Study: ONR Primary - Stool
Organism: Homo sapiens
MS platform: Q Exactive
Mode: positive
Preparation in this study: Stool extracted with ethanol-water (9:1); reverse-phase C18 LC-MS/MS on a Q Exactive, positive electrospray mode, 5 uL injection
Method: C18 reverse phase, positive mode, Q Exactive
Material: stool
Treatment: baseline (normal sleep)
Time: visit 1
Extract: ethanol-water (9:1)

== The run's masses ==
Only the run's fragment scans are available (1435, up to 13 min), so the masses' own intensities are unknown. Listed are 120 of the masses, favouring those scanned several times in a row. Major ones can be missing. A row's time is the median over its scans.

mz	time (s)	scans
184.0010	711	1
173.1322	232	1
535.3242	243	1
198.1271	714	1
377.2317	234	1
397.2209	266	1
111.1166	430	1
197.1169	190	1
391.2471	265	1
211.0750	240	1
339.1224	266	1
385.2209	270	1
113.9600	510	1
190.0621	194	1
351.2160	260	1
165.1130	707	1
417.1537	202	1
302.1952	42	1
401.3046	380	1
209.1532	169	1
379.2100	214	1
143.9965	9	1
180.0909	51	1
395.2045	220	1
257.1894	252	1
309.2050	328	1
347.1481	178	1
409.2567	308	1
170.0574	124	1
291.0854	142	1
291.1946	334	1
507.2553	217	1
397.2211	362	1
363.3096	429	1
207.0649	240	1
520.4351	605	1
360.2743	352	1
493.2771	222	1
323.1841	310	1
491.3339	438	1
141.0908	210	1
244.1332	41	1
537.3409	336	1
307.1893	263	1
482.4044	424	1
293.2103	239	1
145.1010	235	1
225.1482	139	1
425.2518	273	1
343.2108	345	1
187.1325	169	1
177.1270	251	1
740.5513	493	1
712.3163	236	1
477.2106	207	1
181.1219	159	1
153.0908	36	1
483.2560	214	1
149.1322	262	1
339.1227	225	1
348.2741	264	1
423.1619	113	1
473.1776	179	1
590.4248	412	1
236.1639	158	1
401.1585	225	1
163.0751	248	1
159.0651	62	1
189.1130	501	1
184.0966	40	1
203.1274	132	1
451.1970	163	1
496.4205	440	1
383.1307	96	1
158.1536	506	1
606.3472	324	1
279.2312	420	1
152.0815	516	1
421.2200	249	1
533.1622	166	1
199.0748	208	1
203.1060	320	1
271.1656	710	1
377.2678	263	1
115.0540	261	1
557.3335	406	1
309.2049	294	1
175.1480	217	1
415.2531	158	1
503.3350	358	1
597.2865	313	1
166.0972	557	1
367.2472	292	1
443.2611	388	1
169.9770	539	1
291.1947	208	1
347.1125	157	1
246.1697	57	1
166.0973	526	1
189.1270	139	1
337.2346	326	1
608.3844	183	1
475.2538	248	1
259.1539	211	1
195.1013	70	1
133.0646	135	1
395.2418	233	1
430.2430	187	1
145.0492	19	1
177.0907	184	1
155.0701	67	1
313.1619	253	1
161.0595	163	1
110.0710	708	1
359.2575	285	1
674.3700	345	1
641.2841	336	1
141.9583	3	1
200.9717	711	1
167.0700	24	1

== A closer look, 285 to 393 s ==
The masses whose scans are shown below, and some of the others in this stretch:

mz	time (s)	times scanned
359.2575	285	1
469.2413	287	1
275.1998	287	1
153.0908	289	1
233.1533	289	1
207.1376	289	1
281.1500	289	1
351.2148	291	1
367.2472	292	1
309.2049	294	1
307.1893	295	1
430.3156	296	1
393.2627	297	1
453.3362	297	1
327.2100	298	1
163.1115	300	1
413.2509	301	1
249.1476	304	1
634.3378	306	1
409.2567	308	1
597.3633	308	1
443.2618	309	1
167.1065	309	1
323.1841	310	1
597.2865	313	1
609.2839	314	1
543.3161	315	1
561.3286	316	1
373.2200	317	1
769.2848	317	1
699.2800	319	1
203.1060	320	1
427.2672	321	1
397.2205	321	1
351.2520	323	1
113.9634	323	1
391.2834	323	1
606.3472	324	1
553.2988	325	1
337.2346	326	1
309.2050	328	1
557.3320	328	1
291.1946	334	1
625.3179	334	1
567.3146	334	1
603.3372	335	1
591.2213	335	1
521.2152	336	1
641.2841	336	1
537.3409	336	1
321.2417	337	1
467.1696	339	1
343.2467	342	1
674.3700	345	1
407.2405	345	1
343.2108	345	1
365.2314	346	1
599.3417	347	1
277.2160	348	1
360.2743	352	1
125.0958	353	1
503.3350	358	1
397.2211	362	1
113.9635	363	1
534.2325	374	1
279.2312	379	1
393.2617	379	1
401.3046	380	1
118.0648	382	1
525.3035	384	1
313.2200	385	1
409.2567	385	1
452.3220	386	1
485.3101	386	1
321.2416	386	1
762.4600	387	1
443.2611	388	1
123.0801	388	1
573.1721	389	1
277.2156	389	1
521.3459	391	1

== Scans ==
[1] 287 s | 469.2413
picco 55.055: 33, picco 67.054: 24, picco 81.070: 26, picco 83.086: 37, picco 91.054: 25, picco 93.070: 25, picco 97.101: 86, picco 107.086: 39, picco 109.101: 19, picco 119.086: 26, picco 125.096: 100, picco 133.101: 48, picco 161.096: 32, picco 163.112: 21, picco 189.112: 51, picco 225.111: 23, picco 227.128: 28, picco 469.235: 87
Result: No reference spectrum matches. Formula candidates: C24H37O9+, score 0.32. Small ions: 163.112 C11H15O+, 133.101 C10H13+, 125.096 C8H13O+, 119.086 C9H11+, 109.101 C8H13+, 107.086 C8H11+, 97.101 C7H13+, 93.070 C7H9+, 91.054 C7H7+, 83.086 C6H11+, 81.070 C6H9+, 67.054 C5H7+, 55.055 C4H7+. Possible markers: 91.054 (benzyl or tropylium).

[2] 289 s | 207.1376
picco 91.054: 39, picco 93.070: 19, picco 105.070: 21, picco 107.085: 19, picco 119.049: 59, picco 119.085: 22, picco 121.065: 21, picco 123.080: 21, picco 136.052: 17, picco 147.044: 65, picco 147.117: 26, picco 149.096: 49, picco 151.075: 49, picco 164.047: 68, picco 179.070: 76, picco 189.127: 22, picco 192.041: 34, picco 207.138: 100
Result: Ion formula C13H19O2+; adduct and structure open.
Annotated peaks:
- 91.054 C7H7+
- 93.070 C7H9+
- 105.070 C8H9+
- 107.085 C8H11+
- 119.049 C8H7O+
- 119.085 C9H11+
- 121.065 C8H9O+
- 123.080 C8H11O+
- 136.052 C8H8O2+•
- 147.117 C11H15+
- 149.096 C10H13O+
- 151.075 C9H11O2+
- 189.127 C13H17O+
- 207.138 C13H19O2+ precursor

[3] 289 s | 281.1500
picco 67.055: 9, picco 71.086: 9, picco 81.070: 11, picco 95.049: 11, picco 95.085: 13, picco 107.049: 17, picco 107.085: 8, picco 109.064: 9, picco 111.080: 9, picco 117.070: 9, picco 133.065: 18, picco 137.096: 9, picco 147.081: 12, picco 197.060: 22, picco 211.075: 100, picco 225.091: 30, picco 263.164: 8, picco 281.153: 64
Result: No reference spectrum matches. No formula scored well. Small ions: 137.096 C9H13O+, 117.070 C9H9+, 111.080 C7H11O+, 109.064 C7H9O+, 107.085 C8H11+, 107.049 C7H7O+, 95.085 C7H11+, 95.049 C6H7O+, 81.070 C6H9+, 71.086 C5H11+, 67.055 C5H7+.

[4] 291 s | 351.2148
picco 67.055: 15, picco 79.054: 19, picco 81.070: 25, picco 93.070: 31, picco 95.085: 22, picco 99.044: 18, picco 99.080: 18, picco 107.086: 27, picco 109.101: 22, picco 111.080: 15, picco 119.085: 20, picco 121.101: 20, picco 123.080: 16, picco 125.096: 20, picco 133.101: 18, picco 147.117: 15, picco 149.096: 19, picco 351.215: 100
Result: Best ion formula, uncertain: C18H32NaO5+.
Annotated peaks:
- 67.055 C5H7+
- 79.054 C6H7+
- 81.070 C6H9+
- 93.070 C7H9+
- 95.085 C7H11+
- 99.044 C5H7O2+
- 99.080 C6H11O+
- 107.086 C8H11+
- 109.101 C8H13+
- 111.080 C7H11O+
- 119.085 C9H11+
- 121.101 C9H13+
- 123.080 C8H11O+
- 125.096 C8H13O+
- 133.101 C10H13+
- 147.117 C11H15+
- 149.096 C10H13O+
- 351.215 C18H32NaO5+ precursor

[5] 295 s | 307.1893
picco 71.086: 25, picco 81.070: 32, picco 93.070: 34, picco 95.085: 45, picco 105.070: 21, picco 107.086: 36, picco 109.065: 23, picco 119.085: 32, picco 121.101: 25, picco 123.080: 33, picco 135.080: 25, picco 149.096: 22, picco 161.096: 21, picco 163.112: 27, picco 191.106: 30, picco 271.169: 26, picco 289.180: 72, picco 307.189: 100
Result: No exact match. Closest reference: FA 18:2;O3 ([M+H-2H2O]+ 293.2111), shifted by +13.9793 (+O -H2). Ion formula C18H27O4+. The scaffold is a hypothesis.
Annotated peaks:
- 81.070 C6H9+
- 93.070 C7H9+
- 95.085 C7H11+
- 105.070 C8H9+
- 107.086 C8H11+
- 109.065 C7H9O+
- 119.085 C9H11+
- 121.101 C9H13+
- 123.080 C8H11O+
- 135.080 C9H11O+
- 149.096 C10H13O+
- 161.096 C11H13O+
- 163.112 C11H15O+
- 271.169 C18H23O2+
- 289.180 C18H25O3+
- 307.189 C18H27O4+ precursor

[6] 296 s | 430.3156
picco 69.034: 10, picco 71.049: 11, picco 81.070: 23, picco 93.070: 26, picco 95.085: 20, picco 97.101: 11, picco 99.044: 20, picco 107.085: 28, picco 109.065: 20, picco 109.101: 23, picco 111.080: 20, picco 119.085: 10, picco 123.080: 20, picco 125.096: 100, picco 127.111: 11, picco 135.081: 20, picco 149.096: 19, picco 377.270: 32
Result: Ion C23H44NO6+, likely [M+NH4]+ of C23H40O6; structure open.
Annotated peaks:
- 69.034 C4H5O+
- 71.049 C4H7O+
- 81.070 C6H9+
- 93.070 C7H9+
- 95.085 C7H11+
- 97.101 C7H13+
- 99.044 C5H7O2+
- 107.085 C8H11+
- 109.065 C7H9O+
- 109.101 C8H13+
- 111.080 C7H11O+
- 119.085 C9H11+
- 123.080 C8H11O+
- 125.096 C8H13O+
- 127.111 C8H15O+
- 135.081 C9H11O+
- 149.096 C10H13O+

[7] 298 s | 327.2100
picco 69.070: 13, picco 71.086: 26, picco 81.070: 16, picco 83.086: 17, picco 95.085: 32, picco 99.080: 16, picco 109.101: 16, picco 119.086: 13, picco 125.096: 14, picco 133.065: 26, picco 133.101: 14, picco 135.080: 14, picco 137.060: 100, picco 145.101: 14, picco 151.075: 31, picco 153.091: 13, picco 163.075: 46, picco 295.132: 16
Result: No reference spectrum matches. Formula candidates: C17H31N2O2S+, score 0.17. Small ions: 145.101 C11H13+, 137.060 C8H9O2+, 135.080 C9H11O+, 133.101 C10H13+, 125.096 C8H13O+, 119.086 C9H11+, 109.101 C8H13+, 99.080 C6H11O+, 95.085 C7H11+, 83.086 C6H11+, 81.070 C6H9+, 71.086 C5H11+, 69.070 C5H9+.

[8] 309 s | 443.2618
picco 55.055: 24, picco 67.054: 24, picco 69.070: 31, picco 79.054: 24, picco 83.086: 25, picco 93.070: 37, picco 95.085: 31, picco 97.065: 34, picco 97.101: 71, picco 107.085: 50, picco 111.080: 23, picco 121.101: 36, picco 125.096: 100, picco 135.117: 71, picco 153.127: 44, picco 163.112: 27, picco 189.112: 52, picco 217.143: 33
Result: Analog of Sterebin A (CC(=O)C=CC1C(C)(O)C(O)C(O)C2C(C)(C)CCCC21C); mass difference +132.0423, +C5H8O4. Formula C23H38O8, [M+H]+. Treat the relationship as a lead only.
Annotated peaks:
- 55.055 C4H7+
- 67.054 C5H7+
- 69.070 C5H9+
- 79.054 C6H7+
- 83.086 C6H11+
- 93.070 C7H9+
- 95.085 C7H11+
- 97.065 C6H9O+
- 97.101 C7H13+
- 107.085 C8H11+
- 111.080 C7H11O+
- 121.101 C9H13+
- 125.096 C8H13O+
- 135.117 C10H15+
- 189.112 C9H17O4+

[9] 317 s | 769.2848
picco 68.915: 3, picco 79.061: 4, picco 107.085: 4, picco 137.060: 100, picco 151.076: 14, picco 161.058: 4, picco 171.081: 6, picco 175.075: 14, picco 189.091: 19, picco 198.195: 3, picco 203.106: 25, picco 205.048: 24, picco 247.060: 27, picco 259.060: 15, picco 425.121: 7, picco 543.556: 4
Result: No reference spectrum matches. No formula scored well. Small ions: 151.076 C9H11O2+, 137.060 C8H9O2+.

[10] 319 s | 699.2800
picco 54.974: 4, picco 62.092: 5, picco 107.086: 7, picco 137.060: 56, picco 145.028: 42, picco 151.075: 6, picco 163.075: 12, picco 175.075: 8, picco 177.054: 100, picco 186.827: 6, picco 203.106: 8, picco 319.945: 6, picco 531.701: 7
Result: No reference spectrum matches. Formula candidates: C30H52O14PS+, score 0.73; C40H43O11+, score 0.19; C41H39N4O7+, score 0.08. The first would be C30H51O14PS as [M+H]+. Under C30H52O14PS+: assigned product ions: 203.106 C13H15O2+, 177.054 C10H9O3+, 175.075 C11H11O2+, 163.075 C10H11O2+, 151.075 C9H11O2+, 145.028 C9H5O2+, 137.060 C8H9O2+, 107.086 C8H11+.

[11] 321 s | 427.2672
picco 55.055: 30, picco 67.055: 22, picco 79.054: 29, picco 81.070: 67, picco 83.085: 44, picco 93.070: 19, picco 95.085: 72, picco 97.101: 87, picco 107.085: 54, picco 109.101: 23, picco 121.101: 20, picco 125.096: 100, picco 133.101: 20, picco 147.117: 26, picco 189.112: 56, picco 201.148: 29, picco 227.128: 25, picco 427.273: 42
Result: Ion C23H39O7+, likely [M+H]+ of C23H38O7; structure open.
Annotated peaks:
- 55.055 C4H7+
- 67.055 C5H7+
- 79.054 C6H7+
- 81.070 C6H9+
- 83.085 C6H11+
- 93.070 C7H9+
- 95.085 C7H11+
- 97.101 C7H13+
- 107.085 C8H11+
- 109.101 C8H13+
- 121.101 C9H13+
- 125.096 C8H13O+
- 133.101 C10H13+
- 147.117 C11H15+
- 189.112 C9H17O4+
- 201.148 C11H21O3+
- 227.128 C12H19O4+
- 427.273 C23H39O7+ precursor

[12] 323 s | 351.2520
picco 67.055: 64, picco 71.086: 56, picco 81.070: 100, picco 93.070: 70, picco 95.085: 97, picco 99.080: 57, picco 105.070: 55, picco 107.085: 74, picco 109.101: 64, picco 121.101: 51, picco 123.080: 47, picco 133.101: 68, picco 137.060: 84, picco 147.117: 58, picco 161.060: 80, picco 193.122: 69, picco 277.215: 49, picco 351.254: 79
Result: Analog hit: FA 18:3;O | [M+H]+ | delta +56.0262 | +C3H4O. Formula C21H34O4, [M+H]+. The formula is firmer than the structure.
Annotated peaks:
- 67.055 C5H7+
- 71.086 C5H11+
- 81.070 C6H9+
- 93.070 C7H9+
- 95.085 C7H11+
- 99.080 C6H11O+
- 105.070 C8H9+
- 107.085 C8H11+
- 109.101 C8H13+
- 121.101 C9H13+
- 123.080 C8H11O+
- 133.101 C10H13+
- 137.060 C8H9O2+
- 147.117 C11H15+
- 193.122 C12H17O2+
- 277.215 C18H29O2+
- 351.254 C21H35O4+ precursor

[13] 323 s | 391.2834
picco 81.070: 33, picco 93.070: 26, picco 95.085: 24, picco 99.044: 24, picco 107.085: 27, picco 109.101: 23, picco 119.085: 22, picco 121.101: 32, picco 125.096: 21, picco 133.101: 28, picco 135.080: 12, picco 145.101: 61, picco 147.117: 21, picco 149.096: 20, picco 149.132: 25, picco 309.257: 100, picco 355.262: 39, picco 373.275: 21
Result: Ion formula C24H39O4+; adduct and structure open.
Annotated peaks:
- 81.070 C6H9+
- 93.070 C7H9+
- 95.085 C7H11+
- 99.044 C5H7O2+
- 107.085 C8H11+
- 109.101 C8H13+
- 119.085 C9H11+
- 121.101 C9H13+
- 125.096 C8H13O+
- 133.101 C10H13+
- 135.080 C9H11O+
- 145.101 C11H13+
- 147.117 C11H15+
- 149.096 C10H13O+
- 149.132 C11H17+
- 309.257 C23H33+
- 355.262 C24H35O2+

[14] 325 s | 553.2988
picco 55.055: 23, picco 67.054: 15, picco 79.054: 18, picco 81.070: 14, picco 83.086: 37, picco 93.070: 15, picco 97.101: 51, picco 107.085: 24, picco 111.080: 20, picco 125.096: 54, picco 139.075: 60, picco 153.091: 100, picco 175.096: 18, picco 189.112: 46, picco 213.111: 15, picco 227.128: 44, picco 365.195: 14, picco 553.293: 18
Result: Best ion formula, uncertain: C29H45O10+. This ion alone may not settle the call.
Annotated peaks:
- 55.055 C4H7+
- 67.054 C5H7+
- 79.054 C6H7+
- 81.070 C6H9+
- 83.086 C6H11+
- 93.070 C7H9+
- 97.101 C7H13+
- 107.085 C8H11+
- 111.080 C7H11O+
- 125.096 C8H13O+
- 139.075 C8H11O2+
- 153.091 C9H13O2+
- 175.096 C8H15O4+
- 189.112 C9H17O4+
- 213.111 C11H17O4+
- 227.128 C12H19O4+
- 365.195 C20H29O6+

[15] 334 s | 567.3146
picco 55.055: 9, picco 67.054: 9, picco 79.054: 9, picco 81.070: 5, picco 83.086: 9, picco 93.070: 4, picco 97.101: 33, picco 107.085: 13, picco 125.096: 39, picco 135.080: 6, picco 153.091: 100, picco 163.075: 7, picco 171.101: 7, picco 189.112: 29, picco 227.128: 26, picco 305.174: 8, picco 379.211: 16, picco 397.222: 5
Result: Best ion formula, uncertain: C30H47O10+. This ion alone may not settle the call.
Annotated peaks:
- 55.055 C4H7+
- 67.054 C5H7+
- 79.054 C6H7+
- 81.070 C6H9+
- 83.086 C6H11+
- 97.101 C7H13+
- 107.085 C8H11+
- 125.096 C8H13O+
- 135.080 C9H11O+
- 153.091 C9H13O2+
- 163.075 C10H11O2+
- 171.101 C9H15O3+
- 189.112 C9H17O4+
- 227.128 C12H19O4+
- 305.174 C18H25O4+
- 379.211 C21H31O6+
- 397.222 C21H33O7+

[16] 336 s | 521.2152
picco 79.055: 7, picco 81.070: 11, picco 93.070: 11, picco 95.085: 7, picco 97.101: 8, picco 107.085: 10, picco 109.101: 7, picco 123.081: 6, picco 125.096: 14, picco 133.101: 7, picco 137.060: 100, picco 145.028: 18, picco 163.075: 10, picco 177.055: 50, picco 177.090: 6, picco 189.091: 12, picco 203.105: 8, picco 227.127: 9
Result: Ion formula C30H33O8+; adduct and structure open.
Annotated peaks:
- 79.055 C6H7+
- 81.070 C6H9+
- 93.070 C7H9+
- 95.085 C7H11+
- 97.101 C7H13+
- 107.085 C8H11+
- 109.101 C8H13+
- 123.081 C8H11O+
- 125.096 C8H13O+
- 133.101 C10H13+
- 137.060 C8H9O2+
- 145.028 C9H5O2+
- 163.075 C10H11O2+
- 177.055 C10H9O3+
- 177.090 C11H13O2+
- 189.091 C12H13O2+
- 227.127 C12H19O4+

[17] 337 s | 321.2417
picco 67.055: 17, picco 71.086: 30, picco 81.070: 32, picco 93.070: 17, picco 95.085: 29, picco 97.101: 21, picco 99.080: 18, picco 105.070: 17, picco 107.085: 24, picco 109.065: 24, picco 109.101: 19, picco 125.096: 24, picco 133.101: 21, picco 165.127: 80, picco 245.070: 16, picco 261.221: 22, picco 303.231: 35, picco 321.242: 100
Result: Level 3: related to FA 18:3;O, with +C2H2 (+26.0157 Da). So [M+H]+ of C20H32O3. Treat the relationship as a lead only.
Annotated peaks:
- 67.055 C5H7+
- 71.086 C5H11+
- 81.070 C6H9+
- 93.070 C7H9+
- 95.085 C7H11+
- 97.101 C7H13+
- 99.080 C6H11O+
- 105.070 C8H9+
- 107.085 C8H11+
- 109.065 C7H9O+
- 109.101 C8H13+
- 125.096 C8H13O+
- 133.101 C10H13+
- 165.127 C11H17O+
- 303.231 C20H31O2+
- 321.242 C20H33O3+ precursor

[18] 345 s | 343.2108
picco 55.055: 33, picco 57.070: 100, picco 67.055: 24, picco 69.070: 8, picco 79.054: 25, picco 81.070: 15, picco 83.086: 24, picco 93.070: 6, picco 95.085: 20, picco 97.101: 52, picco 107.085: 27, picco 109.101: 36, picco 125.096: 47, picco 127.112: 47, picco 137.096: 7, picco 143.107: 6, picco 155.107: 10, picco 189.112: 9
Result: Ion formula C18H31O6+; adduct and structure open.
Annotated peaks:
- 55.055 C4H7+
- 57.070 C4H9+
- 67.055 C5H7+
- 69.070 C5H9+
- 79.054 C6H7+
- 81.070 C6H9+
- 83.086 C6H11+
- 93.070 C7H9+
- 95.085 C7H11+
- 97.101 C7H13+
- 107.085 C8H11+
- 109.101 C8H13+
- 125.096 C8H13O+
- 127.112 C8H15O+
- 137.096 C9H13O+
- 143.107 C8H15O2+
- 155.107 C9H15O2+
- 189.112 C9H17O4+

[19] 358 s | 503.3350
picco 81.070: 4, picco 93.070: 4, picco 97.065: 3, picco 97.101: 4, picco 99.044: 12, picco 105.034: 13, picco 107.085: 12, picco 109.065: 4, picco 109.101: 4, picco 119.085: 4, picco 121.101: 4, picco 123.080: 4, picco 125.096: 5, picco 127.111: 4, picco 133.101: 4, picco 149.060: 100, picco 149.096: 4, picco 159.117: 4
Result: Ion formula C30H47O6+; adduct and structure open. A better scan would help confirm this.
Annotated peaks:
- 81.070 C6H9+
- 93.070 C7H9+
- 99.044 C5H7O2+
- 105.034 C7H5O+
- 107.085 C8H11+
- 109.065 C7H9O+
- 119.085 C9H11+
- 121.101 C9H13+
- 125.096 C8H13O+
- 133.101 C10H13+
- 149.060 C9H9O2+
- 159.117 C12H15+

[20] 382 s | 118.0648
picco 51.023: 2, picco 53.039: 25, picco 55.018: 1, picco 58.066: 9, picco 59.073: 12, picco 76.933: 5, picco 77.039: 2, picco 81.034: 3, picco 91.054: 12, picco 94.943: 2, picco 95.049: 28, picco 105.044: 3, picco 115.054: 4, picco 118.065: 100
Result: Best ion formula, uncertain: C8H8N+.

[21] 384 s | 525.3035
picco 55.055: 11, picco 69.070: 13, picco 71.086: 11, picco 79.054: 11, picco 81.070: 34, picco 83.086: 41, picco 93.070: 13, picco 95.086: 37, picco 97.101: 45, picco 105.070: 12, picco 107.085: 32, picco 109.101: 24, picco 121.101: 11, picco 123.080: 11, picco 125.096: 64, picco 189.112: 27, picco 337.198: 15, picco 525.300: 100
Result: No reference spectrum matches. Formula candidates: C28H45O9+, score 0.19. Small ions: 125.096 C8H13O+, 123.080 C8H11O+, 121.101 C9H13+, 109.101 C8H13+, 107.085 C8H11+, 105.070 C8H9+, 97.101 C7H13+, 95.086 C7H11+, 93.070 C7H9+, 83.086 C6H11+, 81.070 C6H9+, 79.054 C6H7+, 71.086 C5H11+, 69.070 C5H9+.

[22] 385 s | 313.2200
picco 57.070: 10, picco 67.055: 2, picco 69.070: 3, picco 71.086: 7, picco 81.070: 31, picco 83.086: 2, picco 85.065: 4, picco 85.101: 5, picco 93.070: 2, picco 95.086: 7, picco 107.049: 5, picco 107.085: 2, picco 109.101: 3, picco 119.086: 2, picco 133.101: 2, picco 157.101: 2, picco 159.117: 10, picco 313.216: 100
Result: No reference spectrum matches. No formula scored well. Small ions: 109.101 C8H13+, 107.085 C8H11+, 107.049 C7H7O+, 95.086 C7H11+, 93.070 C7H9+, 85.101 C6H13+, 85.065 C5H9O+, 83.086 C6H11+, 81.070 C6H9+, 71.086 C5H11+, 69.070 C5H9+, 67.055 C5H7+.

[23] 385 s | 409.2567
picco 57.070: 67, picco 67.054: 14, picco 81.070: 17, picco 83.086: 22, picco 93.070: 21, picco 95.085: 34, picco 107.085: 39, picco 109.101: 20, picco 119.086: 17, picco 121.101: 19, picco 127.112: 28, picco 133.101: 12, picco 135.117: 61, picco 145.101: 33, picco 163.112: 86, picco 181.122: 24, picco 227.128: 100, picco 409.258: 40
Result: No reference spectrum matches. Formula candidates: C23H37O6+, score 0.51. Under C23H37O6+: fragment formulas: 227.128 C12H19O4+, 181.122 C11H17O2+, 163.112 C11H15O+, 145.101 C11H13+, 135.117 C10H15+, 133.101 C10H13+, 127.112 C8H15O+, 121.101 C9H13+, 119.086 C9H11+, 109.101 C8H13+, 107.085 C8H11+, 95.085 C7H11+, 93.070 C7H9+, 83.086 C6H11+, 81.070 C6H9+, 67.054 C5H7+, 57.070 C4H9+.

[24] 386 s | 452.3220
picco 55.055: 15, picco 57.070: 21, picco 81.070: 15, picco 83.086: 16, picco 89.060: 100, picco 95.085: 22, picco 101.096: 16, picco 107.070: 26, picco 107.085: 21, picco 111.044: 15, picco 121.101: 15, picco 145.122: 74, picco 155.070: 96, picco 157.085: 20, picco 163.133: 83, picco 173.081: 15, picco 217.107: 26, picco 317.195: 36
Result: Tentatively Bis[2-(2-butoxyethoxy)ethyl] hexandioate, CCCCOCCOCCOC(=O)CCCCC(=O)OCCOCCOCCCC (C22H42O8, [M+NH4]+).
Ranked candidates for C22H42O8 [M+NH4]+:
- Bis[2-(2-butoxyethoxy)ethyl] hexandioate, CCCCOCCOCCOC(=O)CCCCC(=O)OCCOCCOCCCC: 0.68
- bis[2-(2-butoxyethoxy)ethyl] 2-propylpropanedioate, CCCCOCCOCCOC(=O)C(CCC)C(=O)OCCOCCOCCCC: 0.03
- something else: 0.29
Annotated peaks:
- 55.055 C4H7+
- 57.070 C4H9+
- 81.070 C6H9+
- 83.086 C6H11+
- 89.060 C4H9O2+
- 95.085 C7H11+
- 101.096 C6H13O+
- 107.070 C4H11O3+
- 107.085 C8H11+
- 111.044 C6H7O2+
- 121.101 C9H13+
- 145.122 C8H17O2+
- 155.070 C8H11O3+
- 157.085 C8H13O3+
- 163.133 C8H19O3+
- 173.081 C8H13O4+
- 217.107 C10H17O5+

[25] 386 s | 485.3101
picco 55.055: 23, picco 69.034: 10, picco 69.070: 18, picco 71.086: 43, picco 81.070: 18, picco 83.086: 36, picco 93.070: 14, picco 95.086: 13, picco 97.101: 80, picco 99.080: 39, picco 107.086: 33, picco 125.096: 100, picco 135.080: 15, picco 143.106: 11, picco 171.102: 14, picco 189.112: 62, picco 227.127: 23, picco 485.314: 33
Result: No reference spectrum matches. Formula candidates: C26H45O8+, score 0.87. Under C26H45O8+: fragment formulas: 189.112 C9H17O4+, 171.102 C9H15O3+, 143.106 C8H15O2+, 135.080 C9H11O+, 125.096 C8H13O+, 107.086 C8H11+, 99.080 C6H11O+, 97.101 C7H13+, 95.086 C7H11+, 93.070 C7H9+, 83.086 C6H11+, 81.070 C6H9+, 71.086 C5H11+, 69.070 C5H9+, 69.034 C4H5O+, 55.055 C4H7+.

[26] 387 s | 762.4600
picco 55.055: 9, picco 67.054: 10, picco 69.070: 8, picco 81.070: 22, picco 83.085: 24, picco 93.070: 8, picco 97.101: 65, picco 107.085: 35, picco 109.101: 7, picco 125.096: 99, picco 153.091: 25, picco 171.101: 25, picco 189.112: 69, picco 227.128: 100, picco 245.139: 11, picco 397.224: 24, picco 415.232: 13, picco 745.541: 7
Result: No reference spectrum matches. No formula scored well. Small ions: 171.101 C9H15O3+, 125.096 C8H13O+, 109.101 C8H13+, 107.085 C8H11+, 97.101 C7H13+, 93.070 C7H9+, 83.085 C6H11+, 81.070 C6H9+, 69.070 C5H9+, 67.054 C5H7+.

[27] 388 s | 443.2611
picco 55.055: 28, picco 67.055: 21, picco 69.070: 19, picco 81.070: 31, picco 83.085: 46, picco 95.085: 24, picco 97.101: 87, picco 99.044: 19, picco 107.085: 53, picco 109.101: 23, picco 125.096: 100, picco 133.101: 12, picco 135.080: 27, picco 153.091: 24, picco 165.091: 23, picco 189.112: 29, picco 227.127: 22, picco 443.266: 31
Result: Best ion formula, uncertain: C23H39O8+.
Annotated peaks:
- 55.055 C4H7+
- 67.055 C5H7+
- 69.070 C5H9+
- 81.070 C6H9+
- 83.085 C6H11+
- 95.085 C7H11+
- 97.101 C7H13+
- 99.044 C5H7O2+
- 107.085 C8H11+
- 109.101 C8H13+
- 125.096 C8H13O+
- 133.101 C10H13+
- 135.080 C9H11O+
- 153.091 C9H13O2+
- 165.091 C10H13O2+
- 189.112 C9H17O4+
- 227.127 C12H19O4+
- 443.266 C23H39O8+ precursor

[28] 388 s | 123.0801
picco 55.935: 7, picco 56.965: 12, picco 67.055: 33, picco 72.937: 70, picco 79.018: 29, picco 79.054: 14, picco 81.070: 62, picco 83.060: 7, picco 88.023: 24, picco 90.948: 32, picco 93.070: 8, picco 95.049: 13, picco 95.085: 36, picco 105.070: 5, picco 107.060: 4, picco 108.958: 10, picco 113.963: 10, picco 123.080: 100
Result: Ion C8H11O+, likely [M+H]+ of C8H10O; structure open.
Annotated peaks:
- 67.055 C5H7+
- 79.018 C5H3O+
- 79.054 C6H7+
- 81.070 C6H9+
- 93.070 C7H9+
- 95.049 C6H7O+
- 95.085 C7H11+
- 105.070 C8H9+
- 123.080 C8H11O+ precursor

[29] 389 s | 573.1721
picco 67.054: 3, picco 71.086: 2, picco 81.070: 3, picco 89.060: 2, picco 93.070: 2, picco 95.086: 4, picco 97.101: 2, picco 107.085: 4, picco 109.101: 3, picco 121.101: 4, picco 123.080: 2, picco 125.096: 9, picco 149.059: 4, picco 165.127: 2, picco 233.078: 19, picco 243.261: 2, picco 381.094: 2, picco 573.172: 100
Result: Best ion formula, uncertain: C30H30NaO10+.
Annotated peaks:
- 67.054 C5H7+
- 71.086 C5H11+
- 81.070 C6H9+
- 89.060 C4H9O2+
- 93.070 C7H9+
- 95.086 C7H11+
- 97.101 C7H13+
- 107.085 C8H11+
- 109.101 C8H13+
- 121.101 C9H13+
- 123.080 C8H11O+
- 125.096 C8H13O+
- 149.059 C9H9O2+
- 165.127 C11H17O+
- 233.078 C11H14NaO4+
- 381.094 C19H18NaO7+
- 573.172 C30H30NaO10+ precursor

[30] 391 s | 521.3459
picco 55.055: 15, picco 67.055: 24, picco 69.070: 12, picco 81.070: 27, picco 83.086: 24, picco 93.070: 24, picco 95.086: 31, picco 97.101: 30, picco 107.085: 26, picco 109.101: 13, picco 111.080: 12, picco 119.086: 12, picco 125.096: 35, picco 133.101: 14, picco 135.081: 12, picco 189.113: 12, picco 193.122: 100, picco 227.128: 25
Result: Best ion formula, uncertain: C30H49O7+. This ion alone may not settle the call.
Annotated peaks:
- 55.055 C4H7+
- 67.055 C5H7+
- 69.070 C5H9+
- 81.070 C6H9+
- 83.086 C6H11+
- 93.070 C7H9+
- 95.086 C7H11+
- 97.101 C7H13+
- 107.085 C8H11+
- 109.101 C8H13+
- 111.080 C7H11O+
- 119.086 C9H11+
- 125.096 C8H13O+
- 133.101 C10H13+
- 135.081 C9H11O+
- 189.113 C9H17O4+
- 193.122 C12H17O2+
- 227.128 C12H19O4+

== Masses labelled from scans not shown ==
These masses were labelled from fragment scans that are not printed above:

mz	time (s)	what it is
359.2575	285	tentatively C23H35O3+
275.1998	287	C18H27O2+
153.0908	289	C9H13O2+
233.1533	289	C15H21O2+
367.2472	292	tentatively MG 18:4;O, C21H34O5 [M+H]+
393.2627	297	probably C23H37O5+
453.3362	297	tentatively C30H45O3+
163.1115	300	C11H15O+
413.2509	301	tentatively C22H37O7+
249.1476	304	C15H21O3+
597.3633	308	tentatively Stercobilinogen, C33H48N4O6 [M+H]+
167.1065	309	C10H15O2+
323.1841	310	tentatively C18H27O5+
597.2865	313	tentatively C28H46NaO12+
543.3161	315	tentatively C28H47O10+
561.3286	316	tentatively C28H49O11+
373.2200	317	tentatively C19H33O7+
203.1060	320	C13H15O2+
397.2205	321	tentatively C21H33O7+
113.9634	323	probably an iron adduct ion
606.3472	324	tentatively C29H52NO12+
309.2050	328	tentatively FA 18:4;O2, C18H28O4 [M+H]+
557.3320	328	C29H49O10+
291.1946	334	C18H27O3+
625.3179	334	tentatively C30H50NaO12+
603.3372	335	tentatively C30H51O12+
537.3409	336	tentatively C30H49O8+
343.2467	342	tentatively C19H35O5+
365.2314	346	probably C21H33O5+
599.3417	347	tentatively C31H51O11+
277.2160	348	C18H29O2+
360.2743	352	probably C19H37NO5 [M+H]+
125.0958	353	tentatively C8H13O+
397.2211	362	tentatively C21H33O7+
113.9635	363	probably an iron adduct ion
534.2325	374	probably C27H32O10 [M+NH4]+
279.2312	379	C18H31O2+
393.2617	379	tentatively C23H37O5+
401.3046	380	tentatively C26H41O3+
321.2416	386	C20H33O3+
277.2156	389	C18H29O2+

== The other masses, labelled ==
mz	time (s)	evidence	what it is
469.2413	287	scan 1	unassigned
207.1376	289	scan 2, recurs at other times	C13H19O2+ (perhaps background, or a peak's tail)
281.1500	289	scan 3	unassigned
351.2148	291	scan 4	tentatively C18H32NaO5+
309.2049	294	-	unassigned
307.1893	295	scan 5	C18H27O4+
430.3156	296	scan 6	probably C23H40O6 [M+NH4]+
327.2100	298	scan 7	unassigned
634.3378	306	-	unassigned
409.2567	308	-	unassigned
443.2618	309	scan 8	probably C23H38O8 [M+H]+
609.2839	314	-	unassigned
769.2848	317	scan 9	unassigned
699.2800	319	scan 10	unassigned
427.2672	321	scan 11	probably C23H38O7 [M+H]+
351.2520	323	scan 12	probably C21H34O4 [M+H]+
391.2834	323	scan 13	C24H39O4+
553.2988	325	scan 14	tentatively C29H45O10+
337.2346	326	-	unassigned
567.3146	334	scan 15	tentatively C30H47O10+
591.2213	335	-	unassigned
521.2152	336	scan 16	C30H33O8+
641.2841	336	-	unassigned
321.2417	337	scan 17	probably C20H32O3 [M+H]+
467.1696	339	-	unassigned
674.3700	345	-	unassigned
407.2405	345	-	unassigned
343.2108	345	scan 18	C18H31O6+
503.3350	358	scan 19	probably C30H47O6+
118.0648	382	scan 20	tentatively C8H8N+
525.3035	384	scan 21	unassigned
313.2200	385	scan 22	unassigned
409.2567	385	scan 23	unassigned
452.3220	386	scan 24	tentatively Bis[2-(2-butoxyethoxy)ethyl] hexandioate, C22H42O8 [M+NH4]+, usually a lab contaminant
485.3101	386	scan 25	unassigned
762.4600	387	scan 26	unassigned
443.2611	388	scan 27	tentatively C23H39O8+
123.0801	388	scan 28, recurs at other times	probably C8H10O [M+H]+ (perhaps background, or a peak's tail)
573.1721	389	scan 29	tentatively C30H30NaO10+
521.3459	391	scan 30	tentatively C30H49O7+